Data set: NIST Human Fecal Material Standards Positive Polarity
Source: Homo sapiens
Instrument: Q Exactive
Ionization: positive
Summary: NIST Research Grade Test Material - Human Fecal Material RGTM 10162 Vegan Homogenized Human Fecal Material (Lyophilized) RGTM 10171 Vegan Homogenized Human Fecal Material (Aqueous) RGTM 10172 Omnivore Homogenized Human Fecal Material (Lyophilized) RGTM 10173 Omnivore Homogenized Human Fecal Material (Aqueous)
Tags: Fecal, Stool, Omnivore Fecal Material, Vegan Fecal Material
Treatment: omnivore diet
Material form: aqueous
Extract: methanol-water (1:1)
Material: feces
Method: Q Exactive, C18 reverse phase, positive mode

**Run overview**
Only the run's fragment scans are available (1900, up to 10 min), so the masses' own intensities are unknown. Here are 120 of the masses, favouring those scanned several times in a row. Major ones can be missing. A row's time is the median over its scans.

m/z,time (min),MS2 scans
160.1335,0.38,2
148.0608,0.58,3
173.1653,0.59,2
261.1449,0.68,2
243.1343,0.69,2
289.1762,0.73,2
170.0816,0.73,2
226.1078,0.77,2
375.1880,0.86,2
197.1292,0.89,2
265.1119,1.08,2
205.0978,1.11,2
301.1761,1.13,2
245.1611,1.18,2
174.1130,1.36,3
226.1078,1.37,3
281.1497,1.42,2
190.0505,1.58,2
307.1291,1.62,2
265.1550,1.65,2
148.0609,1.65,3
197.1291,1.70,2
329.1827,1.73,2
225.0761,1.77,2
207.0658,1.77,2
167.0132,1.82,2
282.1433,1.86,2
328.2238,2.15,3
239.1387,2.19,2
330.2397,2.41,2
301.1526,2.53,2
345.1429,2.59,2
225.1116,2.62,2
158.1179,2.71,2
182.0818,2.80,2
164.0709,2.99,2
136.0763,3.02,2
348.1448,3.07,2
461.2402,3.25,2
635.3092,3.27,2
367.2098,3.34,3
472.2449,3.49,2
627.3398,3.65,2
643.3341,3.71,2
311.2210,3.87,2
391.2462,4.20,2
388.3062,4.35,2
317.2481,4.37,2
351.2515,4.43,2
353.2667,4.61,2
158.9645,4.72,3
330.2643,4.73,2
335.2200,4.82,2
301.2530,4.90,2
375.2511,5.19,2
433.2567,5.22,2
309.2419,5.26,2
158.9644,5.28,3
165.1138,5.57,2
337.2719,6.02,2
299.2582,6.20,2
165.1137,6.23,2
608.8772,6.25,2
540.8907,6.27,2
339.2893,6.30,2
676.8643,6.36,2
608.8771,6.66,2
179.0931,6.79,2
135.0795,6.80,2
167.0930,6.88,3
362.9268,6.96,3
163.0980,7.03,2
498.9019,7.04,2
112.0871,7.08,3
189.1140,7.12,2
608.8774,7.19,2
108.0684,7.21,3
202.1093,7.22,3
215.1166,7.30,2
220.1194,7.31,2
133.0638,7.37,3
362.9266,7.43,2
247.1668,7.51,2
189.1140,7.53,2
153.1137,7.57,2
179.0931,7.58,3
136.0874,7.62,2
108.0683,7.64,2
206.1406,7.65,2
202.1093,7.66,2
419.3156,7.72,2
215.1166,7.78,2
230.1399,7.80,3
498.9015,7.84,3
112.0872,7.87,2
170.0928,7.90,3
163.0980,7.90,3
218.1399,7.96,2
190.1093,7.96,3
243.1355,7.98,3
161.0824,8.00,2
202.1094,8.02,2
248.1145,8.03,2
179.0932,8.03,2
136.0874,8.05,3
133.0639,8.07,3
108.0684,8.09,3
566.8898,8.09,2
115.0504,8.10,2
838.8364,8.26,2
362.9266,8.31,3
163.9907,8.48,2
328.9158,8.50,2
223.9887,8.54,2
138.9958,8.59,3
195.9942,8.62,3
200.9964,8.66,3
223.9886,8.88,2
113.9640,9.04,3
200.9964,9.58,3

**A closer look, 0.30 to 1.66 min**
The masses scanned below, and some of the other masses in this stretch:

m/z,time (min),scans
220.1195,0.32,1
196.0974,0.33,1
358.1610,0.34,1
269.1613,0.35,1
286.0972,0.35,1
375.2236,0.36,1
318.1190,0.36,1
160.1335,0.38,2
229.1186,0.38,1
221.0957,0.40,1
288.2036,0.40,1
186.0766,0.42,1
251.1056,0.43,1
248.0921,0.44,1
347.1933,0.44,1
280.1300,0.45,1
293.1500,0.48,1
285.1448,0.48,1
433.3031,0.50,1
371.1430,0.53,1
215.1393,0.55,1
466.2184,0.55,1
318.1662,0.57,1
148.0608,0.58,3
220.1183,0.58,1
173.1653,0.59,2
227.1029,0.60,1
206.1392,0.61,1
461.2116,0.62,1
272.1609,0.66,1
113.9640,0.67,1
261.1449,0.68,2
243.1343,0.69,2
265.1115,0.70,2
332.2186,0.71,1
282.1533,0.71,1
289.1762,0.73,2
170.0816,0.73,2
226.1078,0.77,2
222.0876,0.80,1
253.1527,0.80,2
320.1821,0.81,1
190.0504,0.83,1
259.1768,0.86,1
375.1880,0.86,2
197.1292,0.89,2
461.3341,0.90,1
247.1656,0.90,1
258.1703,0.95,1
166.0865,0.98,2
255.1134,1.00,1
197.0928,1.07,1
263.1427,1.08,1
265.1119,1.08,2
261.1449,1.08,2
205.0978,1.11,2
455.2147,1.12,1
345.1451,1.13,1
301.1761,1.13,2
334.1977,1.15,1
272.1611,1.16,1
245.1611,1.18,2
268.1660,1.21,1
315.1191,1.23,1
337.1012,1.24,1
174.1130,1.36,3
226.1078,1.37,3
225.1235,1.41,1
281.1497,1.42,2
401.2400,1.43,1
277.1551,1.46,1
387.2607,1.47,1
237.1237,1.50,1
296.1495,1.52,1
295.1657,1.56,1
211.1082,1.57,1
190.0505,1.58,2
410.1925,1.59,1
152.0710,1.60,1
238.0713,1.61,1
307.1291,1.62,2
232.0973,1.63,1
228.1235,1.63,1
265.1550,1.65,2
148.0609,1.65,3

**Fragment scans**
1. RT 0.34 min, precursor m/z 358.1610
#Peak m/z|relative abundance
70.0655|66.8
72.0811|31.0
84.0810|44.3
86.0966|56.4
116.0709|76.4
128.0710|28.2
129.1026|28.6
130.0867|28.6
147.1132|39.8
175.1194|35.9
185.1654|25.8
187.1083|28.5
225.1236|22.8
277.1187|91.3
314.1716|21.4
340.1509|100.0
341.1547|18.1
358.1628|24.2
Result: Tentative composition C15H24N3O7+. (p = 0.70).
Peak formulas, by exact mass: 358.1628 C15H24N3O7+ (precursor) | 340.1509 C15H22N3O6+ | 314.1716 C14H24N3O5+ | 277.1187 C14H17N2O4+ | 225.1236 C11H17N2O3+ | 187.1083 C8H15N2O3+ | 185.1654 C10H21N2O+ | 147.1132 C6H15N2O2+ | 130.0867 C6H12NO2+ | 129.1026 C6H13N2O+ | 128.0710 C6H10NO2+ | 116.0709 C5H10NO2+ | 86.0966 C5H12N+ | 84.0810 C5H10N+ | 72.0811 C4H10N+ | 70.0655 C4H8N+

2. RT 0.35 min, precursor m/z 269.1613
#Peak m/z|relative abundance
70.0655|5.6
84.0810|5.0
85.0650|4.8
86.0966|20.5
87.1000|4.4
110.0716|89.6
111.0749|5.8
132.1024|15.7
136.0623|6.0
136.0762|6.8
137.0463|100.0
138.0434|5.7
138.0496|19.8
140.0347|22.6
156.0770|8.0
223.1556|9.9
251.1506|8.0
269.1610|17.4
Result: C12H21N4O3+; most likely C12H20N4O3 as [M+H]+. No structure assigned. (p = 0.97). Likely class: Carboxylic acids and derivatives.
Candidates for C12H20N4O3 [M+H]+, with the chance of each: Histidinyl-Isoleucine, CCC(C)C(NC(=O)C(N)Cc1c[nH]cn1)C(=O)O: 0.12 | Histidinyl-Leucine, CC(C)CC(NC(=O)C(N)Cc1c[nH]cn1)C(=O)O: 0.10 | something else: 0.78
Peak formulas, by exact mass: 269.1610 C12H21N4O3+ (precursor) | 251.1506 C12H19N4O2+ | 223.1556 C11H19N4O+ | 156.0770 C6H10N3O2+ | 140.0347 C6H6NO3+ | 137.0463 C5H5N4O+ | 136.0762 C8H10NO+ | 132.1024 C6H14NO2+ | 110.0716 C5H8N3+ | 86.0966 C5H12N+ | 85.0650 C5H9O+ | 84.0810 C5H10N+ | 70.0655 C4H8N+

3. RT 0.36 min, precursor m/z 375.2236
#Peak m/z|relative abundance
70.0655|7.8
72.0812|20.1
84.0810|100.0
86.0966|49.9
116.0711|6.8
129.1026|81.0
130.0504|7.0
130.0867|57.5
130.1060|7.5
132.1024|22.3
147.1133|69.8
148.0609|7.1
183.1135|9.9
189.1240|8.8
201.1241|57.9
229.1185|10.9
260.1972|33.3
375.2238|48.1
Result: C16H31N4O6+; most likely C16H30N4O6 as [M+H]+. No structure assigned. (p = 0.89).
Candidates for C16H30N4O6 [M+H]+, with the chance of each: aspartylleucyllysine, CC(C)CC(NC(=O)C(N)CC(=O)O)C(=O)NC(CCCCN)C(=O)O: 0.27 | aspartylisoleucyllysine, CCC(C)C(NC(=O)C(N)CC(=O)O)C(=O)NC(CCCCN)C(=O)O: 0.06 | leucylaspartyllysine, CC(C)CC(N)C(=O)NC(CC(=O)O)C(=O)NC(CCCCN)C(=O)O: 0.04 | something else: 0.63
Peak formulas, by exact mass: 375.2238 C16H31N4O6+ (precursor) | 260.1972 C12H26N3O3+ | 229.1185 C10H17N2O4+ | 201.1241 C9H17N2O3+ | 189.1240 C8H17N2O3+ | 183.1135 C9H15N2O2+ | 148.0609 C5H10NO4+ | 147.1133 C6H15N2O2+ | 132.1024 C6H14NO2+ | 130.0867 C6H12NO2+ | 130.0504 C5H8NO3+ | 129.1026 C6H13N2O+ | 116.0711 C5H10NO2+ | 86.0966 C5H12N+ | 84.0810 C5H10N+ | 72.0812 C4H10N+ | 70.0655 C4H8N+

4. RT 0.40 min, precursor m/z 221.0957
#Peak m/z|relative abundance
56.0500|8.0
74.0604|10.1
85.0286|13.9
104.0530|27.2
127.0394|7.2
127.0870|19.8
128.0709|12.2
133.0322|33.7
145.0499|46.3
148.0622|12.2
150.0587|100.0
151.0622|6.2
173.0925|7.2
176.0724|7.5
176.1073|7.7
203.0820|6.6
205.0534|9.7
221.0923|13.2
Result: C8H17N2O3S+; most likely C8H16N2O3S as [M+H]+. No structure assigned. (p = 0.97).
Peak formulas, by exact mass: 173.0925 C7H13N2O3+ | 150.0587 C5H12NO2S+ | 133.0322 C5H9O2S+ | 128.0709 C6H10NO2+ | 127.0870 C6H11N2O+ | 127.0394 C6H7O3+ | 104.0530 C4H10NS+ | 85.0286 C4H5O2+ | 74.0604 C3H8NO+ | 56.0500 C3H6N+

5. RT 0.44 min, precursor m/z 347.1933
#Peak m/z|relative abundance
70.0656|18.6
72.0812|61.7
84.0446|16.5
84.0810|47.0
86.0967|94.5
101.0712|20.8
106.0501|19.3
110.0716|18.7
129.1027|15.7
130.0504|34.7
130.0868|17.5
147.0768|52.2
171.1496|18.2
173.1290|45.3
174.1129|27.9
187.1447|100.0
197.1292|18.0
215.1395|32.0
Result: C14H27N4O6+; most likely C14H26N4O6 as [M+H]+. No structure assigned. (p = 0.98).
Peak formulas, by exact mass: 215.1395 C10H19N2O3+ | 197.1292 C10H17N2O2+ | 187.1447 C9H19N2O2+ | 174.1129 C8H16NO3+ | 173.1290 C8H17N2O2+ | 171.1496 C9H19N2O+ | 147.0768 C5H11N2O3+ | 130.0868 C6H12NO2+ | 130.0504 C5H8NO3+ | 129.1027 C6H13N2O+ | 110.0716 C5H8N3+ | 106.0501 C3H8NO3+ | 101.0712 C4H9N2O+ | 86.0967 C5H12N+ | 84.0810 C5H10N+ | 84.0446 C4H6NO+ | 72.0812 C4H10N+ | 70.0656 C4H8N+

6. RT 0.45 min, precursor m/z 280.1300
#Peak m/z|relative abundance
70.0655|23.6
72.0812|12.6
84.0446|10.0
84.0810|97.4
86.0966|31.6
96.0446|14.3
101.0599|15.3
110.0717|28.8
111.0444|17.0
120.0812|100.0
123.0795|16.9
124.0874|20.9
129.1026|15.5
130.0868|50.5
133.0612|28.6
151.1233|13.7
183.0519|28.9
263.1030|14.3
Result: [M+H]+ of C13H17N3O4; a weak lead is Phe-Asn, NC(=O)CC(NC(=O)C(N)Cc1ccccc1)C(=O)O or something close to it. (p = 0.52).
Peak formulas, by exact mass: 263.1030 C13H15N2O4+ | 151.1233 C9H15N2+ | 133.0612 C4H9N2O3+ | 130.0868 C6H12NO2+ | 129.1026 C6H13N2O+ | 124.0874 C6H10N3+ | 123.0795 C6H9N3+• | 120.0812 C8H10N+ | 111.0444 C6H7O2+ | 110.0717 C5H8N3+ | 101.0599 C5H9O2+ | 96.0446 C5H6NO+ | 86.0966 C5H12N+ | 84.0810 C5H10N+ | 84.0446 C4H6NO+ | 72.0812 C4H10N+ | 70.0655 C4H8N+

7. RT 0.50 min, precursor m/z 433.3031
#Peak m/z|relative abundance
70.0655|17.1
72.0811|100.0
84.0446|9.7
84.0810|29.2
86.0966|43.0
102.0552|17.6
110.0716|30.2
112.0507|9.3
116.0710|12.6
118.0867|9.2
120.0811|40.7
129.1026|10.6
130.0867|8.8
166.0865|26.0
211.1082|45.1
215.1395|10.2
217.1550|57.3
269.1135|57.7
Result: The ion is C20H41N4O6+. (p = 0.99). Likely class: Carboxylic acids and derivatives.
Peak formulas, by exact mass: 217.1550 C10H21N2O3+ | 215.1395 C10H19N2O3+ | 211.1082 C10H15N2O3+ | 166.0865 C9H12NO2+ | 130.0867 C6H12NO2+ | 129.1026 C6H13N2O+ | 120.0811 C8H10N+ | 118.0867 C5H12NO2+ | 116.0710 C5H10NO2+ | 112.0507 C4H6N3O+ | 110.0716 C5H8N3+ | 102.0552 C4H8NO2+ | 86.0966 C5H12N+ | 84.0810 C5H10N+ | 84.0446 C4H6NO+ | 72.0811 C4H10N+ | 70.0655 C4H8N+

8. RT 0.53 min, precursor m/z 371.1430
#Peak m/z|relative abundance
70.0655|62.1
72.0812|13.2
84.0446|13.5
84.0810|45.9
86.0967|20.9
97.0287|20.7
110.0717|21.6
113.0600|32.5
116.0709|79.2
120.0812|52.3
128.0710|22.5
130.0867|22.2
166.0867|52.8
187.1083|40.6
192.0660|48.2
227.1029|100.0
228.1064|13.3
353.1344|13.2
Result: Candidate ion formulas, none certain: C14H24N2NaO8+, score 0.55. Top candidate: [M+Na]+ of C14H24N2O8. Assuming C14H24N2NaO8+: assigned ions: 227.1029 C10H15N2O4+, 192.0660 C10H10NO3+, 187.1083 C8H15N2O3+, 166.0867 C9H12NO2+, 130.0867 C6H12NO2+, 128.0710 C6H10NO2+, 120.0812 C8H10N+, 116.0709 C5H10NO2+, 113.0600 C6H9O2+, 97.0287 C5H5O2+, 86.0967 C5H12N+, 84.0810 C5H10N+, 84.0446 C4H6NO+, 72.0812 C4H10N+, 70.0655 C4H8N+.

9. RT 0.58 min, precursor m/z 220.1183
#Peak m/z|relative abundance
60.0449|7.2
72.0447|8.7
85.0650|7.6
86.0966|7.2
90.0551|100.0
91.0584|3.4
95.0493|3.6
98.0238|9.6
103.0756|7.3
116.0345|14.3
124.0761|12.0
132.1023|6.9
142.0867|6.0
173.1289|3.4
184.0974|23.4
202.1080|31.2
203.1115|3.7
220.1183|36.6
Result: Putatively pantothenic acid (C9H17NO5, [M+H]+): CC(C)(CO)C(O)C(=O)NCCC(=O)O Isomers are not excluded.
Peak formulas, by exact mass: 220.1183 C9H18NO5+ (precursor) | 202.1080 C9H16NO4+ | 184.0974 C9H14NO3+ | 142.0867 C7H12NO2+ | 124.0761 C7H10NO+ | 116.0345 C4H6NO3+ (*C(=O)NCCC(=O)O) | 103.0756 C5H11O2+ (*C(O)C(C)(C)CO) | 98.0238 C4H4NO2+ | 95.0493 C6H7O+ | 90.0551 C3H8NO2+ | 86.0966 C5H12N+ | 85.0650 C5H9O+ | 72.0447 C3H6NO+

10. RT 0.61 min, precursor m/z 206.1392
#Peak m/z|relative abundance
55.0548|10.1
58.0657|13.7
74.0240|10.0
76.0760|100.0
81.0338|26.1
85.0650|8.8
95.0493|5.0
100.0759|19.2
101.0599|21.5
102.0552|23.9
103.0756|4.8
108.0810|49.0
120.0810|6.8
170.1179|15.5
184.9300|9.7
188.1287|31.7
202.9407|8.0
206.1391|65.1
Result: C9H20NO4+; most likely C9H19NO4 as [M+H]+. No structure assigned. (p = 0.99).
Candidates for C9H19NO4 [M+H]+, with the chance of each: Dexpanthenol, CC(C)(CO)C(O)C(=O)NCCCO: 0.14 | something else: 0.86
Peak formulas, by exact mass: 206.1391 C9H20NO4+ (precursor) | 188.1287 C9H18NO3+ | 170.1179 C9H16NO2+ | 120.0810 C8H10N+ | 108.0810 C7H10N+ | 103.0756 C5H11O2+ | 102.0552 C4H8NO2+ | 101.0599 C5H9O2+ | 100.0759 C5H10NO+ | 95.0493 C6H7O+ | 85.0650 C5H9O+ | 81.0338 C5H5O+ | 76.0760 C3H10NO+ | 74.0240 C2H4NO2+ | 58.0657 C3H8N+ | 55.0548 C4H7+

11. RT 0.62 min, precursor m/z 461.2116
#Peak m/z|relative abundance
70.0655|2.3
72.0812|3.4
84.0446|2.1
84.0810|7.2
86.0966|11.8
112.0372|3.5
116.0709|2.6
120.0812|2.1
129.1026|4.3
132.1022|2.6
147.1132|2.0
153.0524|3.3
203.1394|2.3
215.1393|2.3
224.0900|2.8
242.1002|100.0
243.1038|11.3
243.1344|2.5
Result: Comes out with scan 9, and together they fit one molecule, C9H17NO5, as [M+H]+ there and [2M+Na]+ here. The ion is then C18H34N2NaO10+.
Peak formulas, by exact mass: 242.1002 C9H17NNaO5+ | 129.1026 C6H13N2O+ | 86.0966 C5H12N+ | 84.0810 C5H10N+

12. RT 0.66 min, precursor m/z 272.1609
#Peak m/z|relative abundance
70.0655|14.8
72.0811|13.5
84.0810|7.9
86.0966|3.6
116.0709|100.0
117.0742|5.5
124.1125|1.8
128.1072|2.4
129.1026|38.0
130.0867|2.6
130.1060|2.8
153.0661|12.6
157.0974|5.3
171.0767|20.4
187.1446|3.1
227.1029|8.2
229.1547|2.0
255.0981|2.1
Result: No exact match. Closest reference: Valylproline, CC(C)C(N)C(=O)N1CCCC1C(=O)O ([M+H]+ 215.1390), shifted by +57.0215 (+C2H3NO). 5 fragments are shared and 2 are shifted. So [M+H]+ of C12H21N3O4. The scaffold is a hypothesis.
Peak formulas, by exact mass: 227.1029 C10H15N2O4+ | 130.0867 C6H12NO2+ | 129.1026 C6H13N2O+ | 116.0709 C5H10NO2+ | 86.0966 C5H12N+ | 84.0810 C5H10N+ | 72.0811 C4H10N+ | 70.0655 C4H8N+

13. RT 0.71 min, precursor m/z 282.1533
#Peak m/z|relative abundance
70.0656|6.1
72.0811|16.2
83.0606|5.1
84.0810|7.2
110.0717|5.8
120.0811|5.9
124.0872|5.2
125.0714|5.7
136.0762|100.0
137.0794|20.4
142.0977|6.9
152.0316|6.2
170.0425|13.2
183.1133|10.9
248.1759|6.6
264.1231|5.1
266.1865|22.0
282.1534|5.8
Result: [M+H]+ of C14H20N2O4; a weak lead is Val-Tyr, CC(C)C(N)C(=O)NC(Cc1ccc(O)cc1)C(=O)O or something close to it. (p = 0.58) Likely class: Carboxylic acids and derivatives. What was isolated is the M+1 isotope of that ion.

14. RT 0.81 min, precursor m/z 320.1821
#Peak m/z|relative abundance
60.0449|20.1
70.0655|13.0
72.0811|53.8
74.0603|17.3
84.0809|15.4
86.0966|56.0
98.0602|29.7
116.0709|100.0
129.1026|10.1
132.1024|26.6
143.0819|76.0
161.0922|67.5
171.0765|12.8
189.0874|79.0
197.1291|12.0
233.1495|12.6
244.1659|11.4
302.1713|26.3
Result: C13H26N3O6+; most likely C13H25N3O6 as [M+H]+. No structure assigned. (p = 0.96).
Candidates for C13H25N3O6 [M+H]+, with the chance of each: Ser-Thr-Ile, CCC(C)C(NC(=O)C(NC(=O)C(N)CO)C(C)O)C(=O)O: 0.10 | Ser-Thr-Leu, CC(C)CC(NC(=O)C(NC(=O)C(N)CO)C(C)O)C(=O)O: 0.10 | something else: 0.80
Peak formulas, by exact mass: 302.1713 C13H24N3O5+ | 244.1659 C11H22N3O3+ | 233.1495 C10H21N2O4+ | 197.1291 C10H17N2O2+ | 189.0874 C7H13N2O4+ | 171.0765 C7H11N2O3+ | 161.0922 C6H13N2O3+ | 143.0819 C6H11N2O2+ | 132.1024 C6H14NO2+ | 129.1026 C6H13N2O+ | 116.0709 C5H10NO2+ | 98.0602 C5H8NO+ | 86.0966 C5H12N+ | 84.0809 C5H10N+ | 74.0603 C3H8NO+ | 72.0811 C4H10N+ | 70.0655 C4H8N+ | 60.0449 C2H6NO+

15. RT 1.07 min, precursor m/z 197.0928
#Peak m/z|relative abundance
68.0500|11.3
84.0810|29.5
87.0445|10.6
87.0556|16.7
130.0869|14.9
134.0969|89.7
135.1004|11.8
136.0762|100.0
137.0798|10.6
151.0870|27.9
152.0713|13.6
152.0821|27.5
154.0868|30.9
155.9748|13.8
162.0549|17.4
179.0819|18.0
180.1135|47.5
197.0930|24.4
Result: The ion is C9H13N2O3+. (p = 0.93).
Peak formulas, by exact mass: 197.0930 C9H13N2O3+ (precursor) | 179.0819 C9H11N2O2+ | 162.0549 C9H8NO2+ | 154.0868 C8H12NO2+ | 152.0713 C8H10NO2+ | 151.0870 C8H11N2O+ | 136.0762 C8H10NO+ | 130.0869 C6H12NO2+ | 87.0556 C3H7N2O+ | 87.0445 C4H7O2+ | 84.0810 C5H10N+ | 68.0500 C4H6N+

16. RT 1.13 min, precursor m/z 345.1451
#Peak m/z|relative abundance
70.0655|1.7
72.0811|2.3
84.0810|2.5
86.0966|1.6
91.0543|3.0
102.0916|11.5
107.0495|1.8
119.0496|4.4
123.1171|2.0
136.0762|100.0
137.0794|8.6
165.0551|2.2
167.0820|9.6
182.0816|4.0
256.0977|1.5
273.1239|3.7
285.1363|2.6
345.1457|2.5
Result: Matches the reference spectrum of Tyr-Tyr. Formula C18H20N2O5, ion [M+H]+, structure NC(Cc1ccc(O)cc1)C(=O)NC(Cc1ccc(O)cc1)C(=O)O. A positional isomer or stereoisomer could give the same spectrum.
Peak formulas, by exact mass: 345.1457 C18H21N2O5+ (precursor) | 182.0816 C9H12NO3+ (*NC(Cc1ccc(O)cc1)C(=O)O) | 165.0551 C9H9O3+ (*C(Cc1ccc(O)cc1)C(=O)O) | 136.0762 C8H10NO+ tyrosine immonium | 123.1171 C9H15+ | 119.0496 C8H7O+ | 107.0495 C7H7O+ hydroxybenzyl | 102.0916 C5H12NO+ | 91.0543 C7H7+ benzyl/tropylium | 86.0966 C5H12N+ | 84.0810 C5H10N+

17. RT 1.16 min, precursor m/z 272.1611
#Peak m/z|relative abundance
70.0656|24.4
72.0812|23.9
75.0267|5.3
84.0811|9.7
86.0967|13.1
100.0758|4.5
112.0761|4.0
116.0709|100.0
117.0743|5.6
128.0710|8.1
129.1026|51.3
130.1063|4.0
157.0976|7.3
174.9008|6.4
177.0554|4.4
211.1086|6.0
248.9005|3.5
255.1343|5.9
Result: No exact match. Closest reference: Valylproline, CC(C)C(N)C(=O)N1CCCC1C(=O)O ([M+H]+ 215.1390), shifted by +57.0215 (+C2H3NO). (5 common, 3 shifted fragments) Formula C12H21N3O4, [M+H]+. The link is tentative.
Peak formulas, by exact mass: 129.1026 C6H13N2O+ | 116.0709 C5H10NO2+ | 112.0761 C6H10NO+ | 86.0967 C5H12N+ | 84.0811 C5H10N+ | 72.0812 C4H10N+ | 70.0656 C4H8N+

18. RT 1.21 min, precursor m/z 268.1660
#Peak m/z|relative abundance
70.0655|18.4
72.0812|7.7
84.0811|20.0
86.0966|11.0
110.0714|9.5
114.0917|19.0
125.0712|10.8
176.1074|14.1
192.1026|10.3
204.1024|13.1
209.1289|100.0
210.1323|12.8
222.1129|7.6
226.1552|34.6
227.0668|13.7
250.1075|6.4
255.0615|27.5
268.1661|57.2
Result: Tentative composition C13H22N3O3+. (p = 0.88).
Peak formulas, by exact mass: 268.1661 C13H22N3O3+ (precursor) | 226.1552 C11H20N3O2+ | 222.1129 C12H16NO3+ | 209.1289 C11H17N2O2+ | 204.1024 C12H14NO2+ | 192.1026 C11H14NO2+ | 176.1074 C11H14NO+ | 125.0712 C6H9N2O+ | 114.0917 C6H12NO+ | 110.0714 C5H8N3+ | 86.0966 C5H12N+ | 84.0811 C5H10N+ | 72.0812 C4H10N+ | 70.0655 C4H8N+

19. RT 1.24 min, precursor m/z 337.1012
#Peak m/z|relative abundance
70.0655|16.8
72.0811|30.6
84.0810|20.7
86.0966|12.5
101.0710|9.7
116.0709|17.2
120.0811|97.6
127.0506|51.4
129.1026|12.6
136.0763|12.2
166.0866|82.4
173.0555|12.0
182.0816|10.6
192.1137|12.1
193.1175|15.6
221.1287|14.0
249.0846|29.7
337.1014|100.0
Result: C13H18N2NaO7+; most likely C13H18N2O7 as [M+Na]+. No structure assigned. Another ion of the same compound would help confirm this. (p = 0.92).
Peak formulas, by exact mass: 337.1014 C13H18N2NaO7+ (precursor) | 249.0846 C10H14N2NaO4+ | 182.0816 C9H12NO3+ | 173.0555 C6H9N2O4+ | 166.0866 C9H12NO2+ | 136.0763 C8H10NO+ | 129.1026 C6H13N2O+ | 127.0506 C5H7N2O2+ | 120.0811 C8H10N+ | 116.0709 C5H10NO2+ | 101.0710 C4H9N2O+ | 86.0966 C5H12N+ | 84.0810 C5H10N+ | 72.0811 C4H10N+ | 70.0655 C4H8N+

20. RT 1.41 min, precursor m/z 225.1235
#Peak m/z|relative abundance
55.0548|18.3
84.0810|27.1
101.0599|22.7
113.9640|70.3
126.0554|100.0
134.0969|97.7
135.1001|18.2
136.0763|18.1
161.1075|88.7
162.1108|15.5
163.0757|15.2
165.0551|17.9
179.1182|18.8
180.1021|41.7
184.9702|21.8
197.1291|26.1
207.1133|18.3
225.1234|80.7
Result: The ion is C11H17N2O3+. (p = 0.98).
Peak formulas, by exact mass: 225.1234 C11H17N2O3+ (precursor) | 207.1133 C11H15N2O2+ | 197.1291 C10H17N2O2+ | 180.1021 C10H14NO2+ | 179.1182 C10H15N2O+ | 165.0551 C9H9O3+ | 163.0757 C10H11O2+ | 161.1075 C10H13N2+ | 136.0763 C8H10NO+ | 134.0969 C9H12N+ | 126.0554 C6H8NO2+ | 101.0599 C5H9O2+ | 84.0810 C5H10N+ | 55.0548 C4H7+

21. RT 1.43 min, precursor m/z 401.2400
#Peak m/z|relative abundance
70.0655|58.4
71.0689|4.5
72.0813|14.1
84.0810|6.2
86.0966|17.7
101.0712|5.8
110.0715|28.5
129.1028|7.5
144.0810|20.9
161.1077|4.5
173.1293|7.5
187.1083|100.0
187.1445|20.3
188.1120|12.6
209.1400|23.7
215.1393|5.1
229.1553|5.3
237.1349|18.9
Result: C18H33N4O6+; most likely C18H32N4O6 as [M+H]+. No structure assigned. (p = 0.94). Likely class: Polypeptides.
Candidates for C18H32N4O6 [M+H]+, with the chance of each: CCC(C)C(NC(=O)C(N)C(C)O)C(=O)N1CCCC1C(=O)NC(C)C(=O)O (in silico): 0.08 | CC(C)CC(NC(=O)C(N)C(C)O)C(=O)N1CCCC1C(=O)NC(C)C(=O)O (in silico): 0.06 | something else: 0.86
Peak formulas, by exact mass: 237.1349 C11H17N4O2+ | 229.1553 C11H21N2O3+ | 215.1393 C10H19N2O3+ | 209.1400 C10H17N4O+ | 187.1445 C9H19N2O2+ | 187.1083 C8H15N2O3+ | 173.1293 C8H17N2O2+ | 161.1077 C10H13N2+ | 144.0810 C10H10N+ | 129.1028 C6H13N2O+ | 110.0715 C5H8N3+ | 101.0712 C4H9N2O+ | 86.0966 C5H12N+ | 84.0810 C5H10N+ | 72.0813 C4H10N+ | 70.0655 C4H8N+

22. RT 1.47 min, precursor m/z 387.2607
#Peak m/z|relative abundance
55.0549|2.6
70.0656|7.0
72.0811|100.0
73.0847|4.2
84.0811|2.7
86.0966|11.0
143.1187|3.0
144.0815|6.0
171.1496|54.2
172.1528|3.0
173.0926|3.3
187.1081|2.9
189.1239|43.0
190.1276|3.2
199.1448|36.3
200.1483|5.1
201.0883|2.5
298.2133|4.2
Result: C18H35N4O5+; most likely C18H34N4O5 as [M+H]+. No structure assigned. (p = 0.99).
Candidates for C18H34N4O5 [M+H]+, with the chance of each: CC(NC(=O)C(NC(=O)C(NC(=O)C(N)C(C)C)C(C)C)C(C)C)C(=O)O (in silico): 0.14 | something else: 0.86
Peak formulas, by exact mass: 298.2133 C15H28N3O3+ | 199.1448 C10H19N2O2+ | 189.1239 C8H17N2O3+ | 171.1496 C9H19N2O+ | 144.0815 C10H10N+ | 86.0966 C5H12N+ | 72.0811 C4H10N+ | 70.0656 C4H8N+

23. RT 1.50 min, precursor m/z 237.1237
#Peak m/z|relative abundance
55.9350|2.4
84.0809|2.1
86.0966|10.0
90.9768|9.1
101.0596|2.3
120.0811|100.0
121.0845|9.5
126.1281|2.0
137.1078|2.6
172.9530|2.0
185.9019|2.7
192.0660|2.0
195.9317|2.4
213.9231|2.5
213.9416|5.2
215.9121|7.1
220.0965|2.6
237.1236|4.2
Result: C12H17N2O3+; most likely C12H16N2O3 as [M+H]+. No structure assigned. (p = 0.96).
Peak formulas, by exact mass: 237.1236 C12H17N2O3+ (precursor) | 120.0811 C8H10N+ | 86.0966 C5H12N+

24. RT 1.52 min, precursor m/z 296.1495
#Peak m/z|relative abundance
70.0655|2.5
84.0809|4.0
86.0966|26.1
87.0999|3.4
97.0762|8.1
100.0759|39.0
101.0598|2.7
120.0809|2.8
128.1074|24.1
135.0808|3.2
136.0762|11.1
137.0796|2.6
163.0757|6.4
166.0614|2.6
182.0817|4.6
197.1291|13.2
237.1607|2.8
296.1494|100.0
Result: C15H22NO5+; most likely C15H21NO5 as [M+H]+. No structure assigned. (p = 0.93).
Peak formulas, by exact mass: 296.1494 C15H22NO5+ (precursor) | 182.0817 C9H12NO3+ | 163.0757 C10H11O2+ | 136.0762 C8H10NO+ | 135.0808 C9H11O+ | 128.1074 C7H14NO+ | 120.0809 C8H10N+ | 101.0598 C5H9O2+ | 100.0759 C5H10NO+ | 86.0966 C5H12N+ | 84.0809 C5H10N+ | 70.0655 C4H8N+

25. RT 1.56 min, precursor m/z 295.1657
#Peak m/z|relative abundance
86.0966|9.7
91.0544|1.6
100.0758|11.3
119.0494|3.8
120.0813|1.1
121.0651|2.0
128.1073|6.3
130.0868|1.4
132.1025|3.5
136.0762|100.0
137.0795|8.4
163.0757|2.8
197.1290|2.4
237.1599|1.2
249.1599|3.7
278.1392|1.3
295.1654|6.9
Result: [M+H]+ of H-Tyr-Leu-OH (C15H22N2O4); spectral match. CC(C)CC(NC(=O)C(N)Cc1ccc(O)cc1)C(=O)O Alternative with the same formula: H-Tyr-Ile-OH (CCC(C)C(NC(=O)C(N)Cc1ccc(O)cc1)C(=O)O).
Peak formulas, by exact mass: 295.1654 C15H23N2O4+ (precursor) | 278.1392 C15H20NO4+ | 249.1599 C14H21N2O2+ | 136.0762 C8H10NO+ | 132.1025 C6H14NO2+ | 130.0868 C6H12NO2+ | 121.0651 C8H9O+ | 119.0494 C8H7O+ | 91.0544 C7H7+ | 86.0966 C5H12N+

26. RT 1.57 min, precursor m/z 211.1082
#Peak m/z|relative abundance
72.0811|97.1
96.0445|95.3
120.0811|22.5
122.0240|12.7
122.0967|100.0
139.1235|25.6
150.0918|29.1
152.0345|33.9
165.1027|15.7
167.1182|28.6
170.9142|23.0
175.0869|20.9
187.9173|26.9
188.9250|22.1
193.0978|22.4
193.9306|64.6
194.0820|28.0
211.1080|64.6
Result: C10H15N2O3+; most likely C10H14N2O3 as [M+H]+. No structure assigned. (p = 0.85).
Candidates for C10H14N2O3 [M+H]+, with the chance of each: NCCCCn1c(C=O)ccc1C(=O)O (in silico): 0.10 | something else: 0.90
Peak formulas, by exact mass: 211.1080 C10H15N2O3+ (precursor) | 194.0820 C10H12NO3+ | 193.0978 C10H13N2O2+ | 175.0869 C10H11N2O+ | 167.1182 C9H15N2O+ | 165.1027 C9H13N2O+ | 152.0345 C7H6NO3+ | 150.0918 C9H12NO+ | 139.1235 C8H15N2+ | 122.0967 C8H12N+ | 122.0240 C6H4NO2+ | 120.0811 C8H10N+ | 96.0445 C5H6NO+ | 72.0811 C4H10N+

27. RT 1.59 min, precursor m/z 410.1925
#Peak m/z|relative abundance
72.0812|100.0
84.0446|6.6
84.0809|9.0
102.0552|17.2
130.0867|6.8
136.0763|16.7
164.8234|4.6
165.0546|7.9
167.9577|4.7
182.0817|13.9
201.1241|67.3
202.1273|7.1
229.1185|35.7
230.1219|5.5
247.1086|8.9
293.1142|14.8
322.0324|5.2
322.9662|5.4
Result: C19H28N3O7+; most likely C19H27N3O7 as [M+H]+. No structure assigned. (p = 0.99). Likely class: Polypeptides.
Candidates for C19H27N3O7 [M+H]+, with the chance of each: Val-Glu-Tyr, CC(C)C(N)C(=O)NC(CCC(=O)O)C(=O)NC(Cc1ccc(O)cc1)C(=O)O: 0.44 | Glu-Val-Tyr, CC(C)C(NC(=O)C(N)CCC(=O)O)C(=O)NC(Cc1ccc(O)cc1)C(=O)O: 0.05 | something else: 0.51
Peak formulas, by exact mass: 293.1142 C14H17N2O5+ | 247.1086 C13H15N2O3+ | 229.1185 C10H17N2O4+ | 201.1241 C9H17N2O3+ | 182.0817 C9H12NO3+ | 165.0546 C9H9O3+ | 136.0763 C8H10NO+ | 130.0867 C6H12NO2+ | 102.0552 C4H8NO2+ | 84.0809 C5H10N+ | 84.0446 C4H6NO+ | 72.0812 C4H10N+

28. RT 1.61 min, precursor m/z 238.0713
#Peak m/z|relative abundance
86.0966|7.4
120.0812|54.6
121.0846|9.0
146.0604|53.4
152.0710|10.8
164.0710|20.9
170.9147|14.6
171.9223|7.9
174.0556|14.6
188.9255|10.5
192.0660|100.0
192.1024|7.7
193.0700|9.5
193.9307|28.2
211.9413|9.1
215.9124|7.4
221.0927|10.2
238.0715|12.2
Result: C11H12NO5+; most likely C11H11NO5 as [M+H]+. No structure assigned. (p = 0.97).
Candidates for C11H11NO5 [M+H]+, with the chance of each: N-(carboxycarbonyl)-phenylalanine, O=C(O)C(=O)NC(Cc1ccccc1)C(=O)O: 0.46 | something else: 0.54
Peak formulas, by exact mass: 238.0715 C11H12NO5+ (precursor) | 192.0660 C10H10NO3+ | 174.0556 C10H8NO2+ | 164.0710 C9H10NO2+ | 152.0710 C8H10NO2+ | 146.0604 C9H8NO+ | 120.0812 C8H10N+

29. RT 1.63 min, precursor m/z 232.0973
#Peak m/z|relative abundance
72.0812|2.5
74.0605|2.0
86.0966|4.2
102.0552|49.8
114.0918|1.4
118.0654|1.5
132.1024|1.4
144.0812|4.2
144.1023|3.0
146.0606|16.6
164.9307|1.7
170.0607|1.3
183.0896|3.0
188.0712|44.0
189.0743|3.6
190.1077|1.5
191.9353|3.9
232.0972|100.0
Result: The ion is C13H14NO3+. (p = 0.93).
Peak formulas, by exact mass: 232.0972 C13H14NO3+ (precursor) | 188.0712 C11H10NO2+ | 146.0606 C9H8NO+ | 144.0812 C10H10N+ | 102.0552 C4H8NO2+ | 74.0605 C3H8NO+

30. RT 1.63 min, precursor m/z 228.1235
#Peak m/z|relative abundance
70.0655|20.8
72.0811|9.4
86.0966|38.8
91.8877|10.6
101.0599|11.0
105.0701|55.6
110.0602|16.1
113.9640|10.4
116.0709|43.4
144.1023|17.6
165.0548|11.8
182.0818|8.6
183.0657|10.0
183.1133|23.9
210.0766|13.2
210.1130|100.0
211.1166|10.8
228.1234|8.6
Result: The ion is C11H18NO4+. (p = 1.00).
Peak formulas, by exact mass: 228.1234 C11H18NO4+ (precursor) | 210.1130 C11H16NO3+ | 183.0657 C9H11O4+ | 182.0818 C9H12NO3+ | 165.0548 C9H9O3+ | 144.1023 C7H14NO2+ | 116.0709 C5H10NO2+ | 110.0602 C6H8NO+ | 105.0701 C8H9+ | 101.0599 C5H9O2+ | 86.0966 C5H12N+ | 72.0811 C4H10N+ | 70.0655 C4H8N+

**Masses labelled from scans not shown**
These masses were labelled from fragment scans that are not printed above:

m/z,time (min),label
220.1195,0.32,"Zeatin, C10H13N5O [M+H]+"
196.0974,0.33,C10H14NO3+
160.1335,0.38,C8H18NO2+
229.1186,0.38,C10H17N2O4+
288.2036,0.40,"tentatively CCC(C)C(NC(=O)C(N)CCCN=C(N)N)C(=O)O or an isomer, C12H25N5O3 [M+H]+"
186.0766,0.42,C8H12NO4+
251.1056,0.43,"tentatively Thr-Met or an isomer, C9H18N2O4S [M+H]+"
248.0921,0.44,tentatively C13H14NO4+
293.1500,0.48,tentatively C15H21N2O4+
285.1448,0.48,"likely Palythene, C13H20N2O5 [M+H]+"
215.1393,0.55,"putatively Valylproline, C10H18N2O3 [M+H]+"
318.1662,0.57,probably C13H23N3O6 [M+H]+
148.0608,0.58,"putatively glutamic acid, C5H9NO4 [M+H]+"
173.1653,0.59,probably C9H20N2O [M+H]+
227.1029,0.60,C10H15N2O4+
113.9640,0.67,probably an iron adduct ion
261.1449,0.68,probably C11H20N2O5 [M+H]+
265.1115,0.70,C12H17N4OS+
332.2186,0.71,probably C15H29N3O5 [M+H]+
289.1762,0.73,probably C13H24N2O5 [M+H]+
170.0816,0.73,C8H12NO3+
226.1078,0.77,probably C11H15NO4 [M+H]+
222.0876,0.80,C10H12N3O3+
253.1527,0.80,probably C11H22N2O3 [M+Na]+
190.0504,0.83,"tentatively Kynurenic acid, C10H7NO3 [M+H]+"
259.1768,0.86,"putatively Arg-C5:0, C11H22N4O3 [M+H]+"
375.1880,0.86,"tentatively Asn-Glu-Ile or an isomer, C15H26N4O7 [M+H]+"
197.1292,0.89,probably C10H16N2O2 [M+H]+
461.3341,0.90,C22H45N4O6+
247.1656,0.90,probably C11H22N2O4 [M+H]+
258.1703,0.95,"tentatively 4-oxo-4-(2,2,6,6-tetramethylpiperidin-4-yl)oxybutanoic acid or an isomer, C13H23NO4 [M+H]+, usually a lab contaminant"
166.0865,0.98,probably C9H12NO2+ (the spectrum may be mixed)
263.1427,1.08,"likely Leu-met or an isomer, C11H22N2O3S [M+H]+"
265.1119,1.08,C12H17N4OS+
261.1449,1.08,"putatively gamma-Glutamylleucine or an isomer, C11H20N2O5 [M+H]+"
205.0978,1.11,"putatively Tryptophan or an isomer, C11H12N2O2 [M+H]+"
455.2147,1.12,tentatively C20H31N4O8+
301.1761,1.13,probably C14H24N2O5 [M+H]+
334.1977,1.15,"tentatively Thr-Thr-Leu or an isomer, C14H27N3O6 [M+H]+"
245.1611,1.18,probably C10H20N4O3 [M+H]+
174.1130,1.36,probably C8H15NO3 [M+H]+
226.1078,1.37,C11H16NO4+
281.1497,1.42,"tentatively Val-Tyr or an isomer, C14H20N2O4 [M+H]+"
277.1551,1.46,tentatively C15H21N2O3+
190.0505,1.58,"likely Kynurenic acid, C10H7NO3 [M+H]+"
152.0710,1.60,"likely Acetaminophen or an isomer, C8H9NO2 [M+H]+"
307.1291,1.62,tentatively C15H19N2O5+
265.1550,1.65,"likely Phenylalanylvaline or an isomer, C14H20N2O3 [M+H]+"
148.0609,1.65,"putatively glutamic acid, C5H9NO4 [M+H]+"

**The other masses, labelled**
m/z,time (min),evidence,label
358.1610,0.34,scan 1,tentatively C15H24N3O7+
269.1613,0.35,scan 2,probably C12H20N4O3 [M+H]+
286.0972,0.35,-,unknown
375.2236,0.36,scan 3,probably C16H30N4O6 [M+H]+
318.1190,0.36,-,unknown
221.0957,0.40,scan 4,probably C8H16N2O3S [M+H]+
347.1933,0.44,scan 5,probably C14H26N4O6 [M+H]+
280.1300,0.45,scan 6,"tentatively Phe-Asn or an isomer, C13H17N3O4 [M+H]+"
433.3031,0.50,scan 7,C20H41N4O6+
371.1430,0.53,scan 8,unknown
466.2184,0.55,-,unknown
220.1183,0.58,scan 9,"putatively pantothenic acid, C9H17NO5 [M+H]+"
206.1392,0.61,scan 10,probably C9H19NO4 [M+H]+
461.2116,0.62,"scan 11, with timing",probably [2M+Na]+ of the molecule that gives 220.1183 (putatively pantothenic acid)
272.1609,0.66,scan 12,probably C12H21N3O4 [M+H]+
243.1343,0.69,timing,probably [M+H-H2O]+ of the molecule that gives 261.1449 (C11H20N2O5)
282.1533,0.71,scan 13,perhaps an isotope peak of C14H21N2O4+
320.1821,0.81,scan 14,probably C13H25N3O6 [M+H]+
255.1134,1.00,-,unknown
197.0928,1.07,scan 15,C9H13N2O3+
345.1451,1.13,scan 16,"putatively Tyr-Tyr, C18H20N2O5 [M+H]+"
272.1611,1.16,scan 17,probably C12H21N3O4 [M+H]+
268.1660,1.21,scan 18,tentatively C13H22N3O3+
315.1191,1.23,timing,probably [M+H]+ of the molecule that gives 337.1012 (C13H18N2O7)
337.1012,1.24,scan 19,probably C13H18N2O7 [M+Na]+
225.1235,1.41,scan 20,C11H17N2O3+
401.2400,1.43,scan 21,probably C18H32N4O6 [M+H]+
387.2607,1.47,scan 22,probably C18H34N4O5 [M+H]+
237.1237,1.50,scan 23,probably C12H16N2O3 [M+H]+
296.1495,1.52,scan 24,probably C15H21NO5 [M+H]+
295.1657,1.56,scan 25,"putatively H-Tyr-Leu-OH or an isomer, C15H22N2O4 [M+H]+"
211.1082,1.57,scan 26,probably C10H14N2O3 [M+H]+
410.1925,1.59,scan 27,probably C19H27N3O7 [M+H]+
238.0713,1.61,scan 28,probably C11H11NO5 [M+H]+
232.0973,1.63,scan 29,C13H14NO3+
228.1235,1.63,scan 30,C11H18NO4+

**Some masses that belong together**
- At 0.58 min, 2 masses probably come from one molecule, putatively pantothenic acid (C9H17NO5): 220.1183 [M+H]+ and 461.2116 [2M+Na]+.
- At 0.68 min, 2 masses probably come from one molecule, C11H20N2O5: 261.1449 [M+H]+ and 243.1343 [M+H-H2O]+.
- At 1.24 min, 2 masses probably come from one molecule, C13H18N2O7: 337.1012 [M+Na]+ and 315.1191 [M+H]+.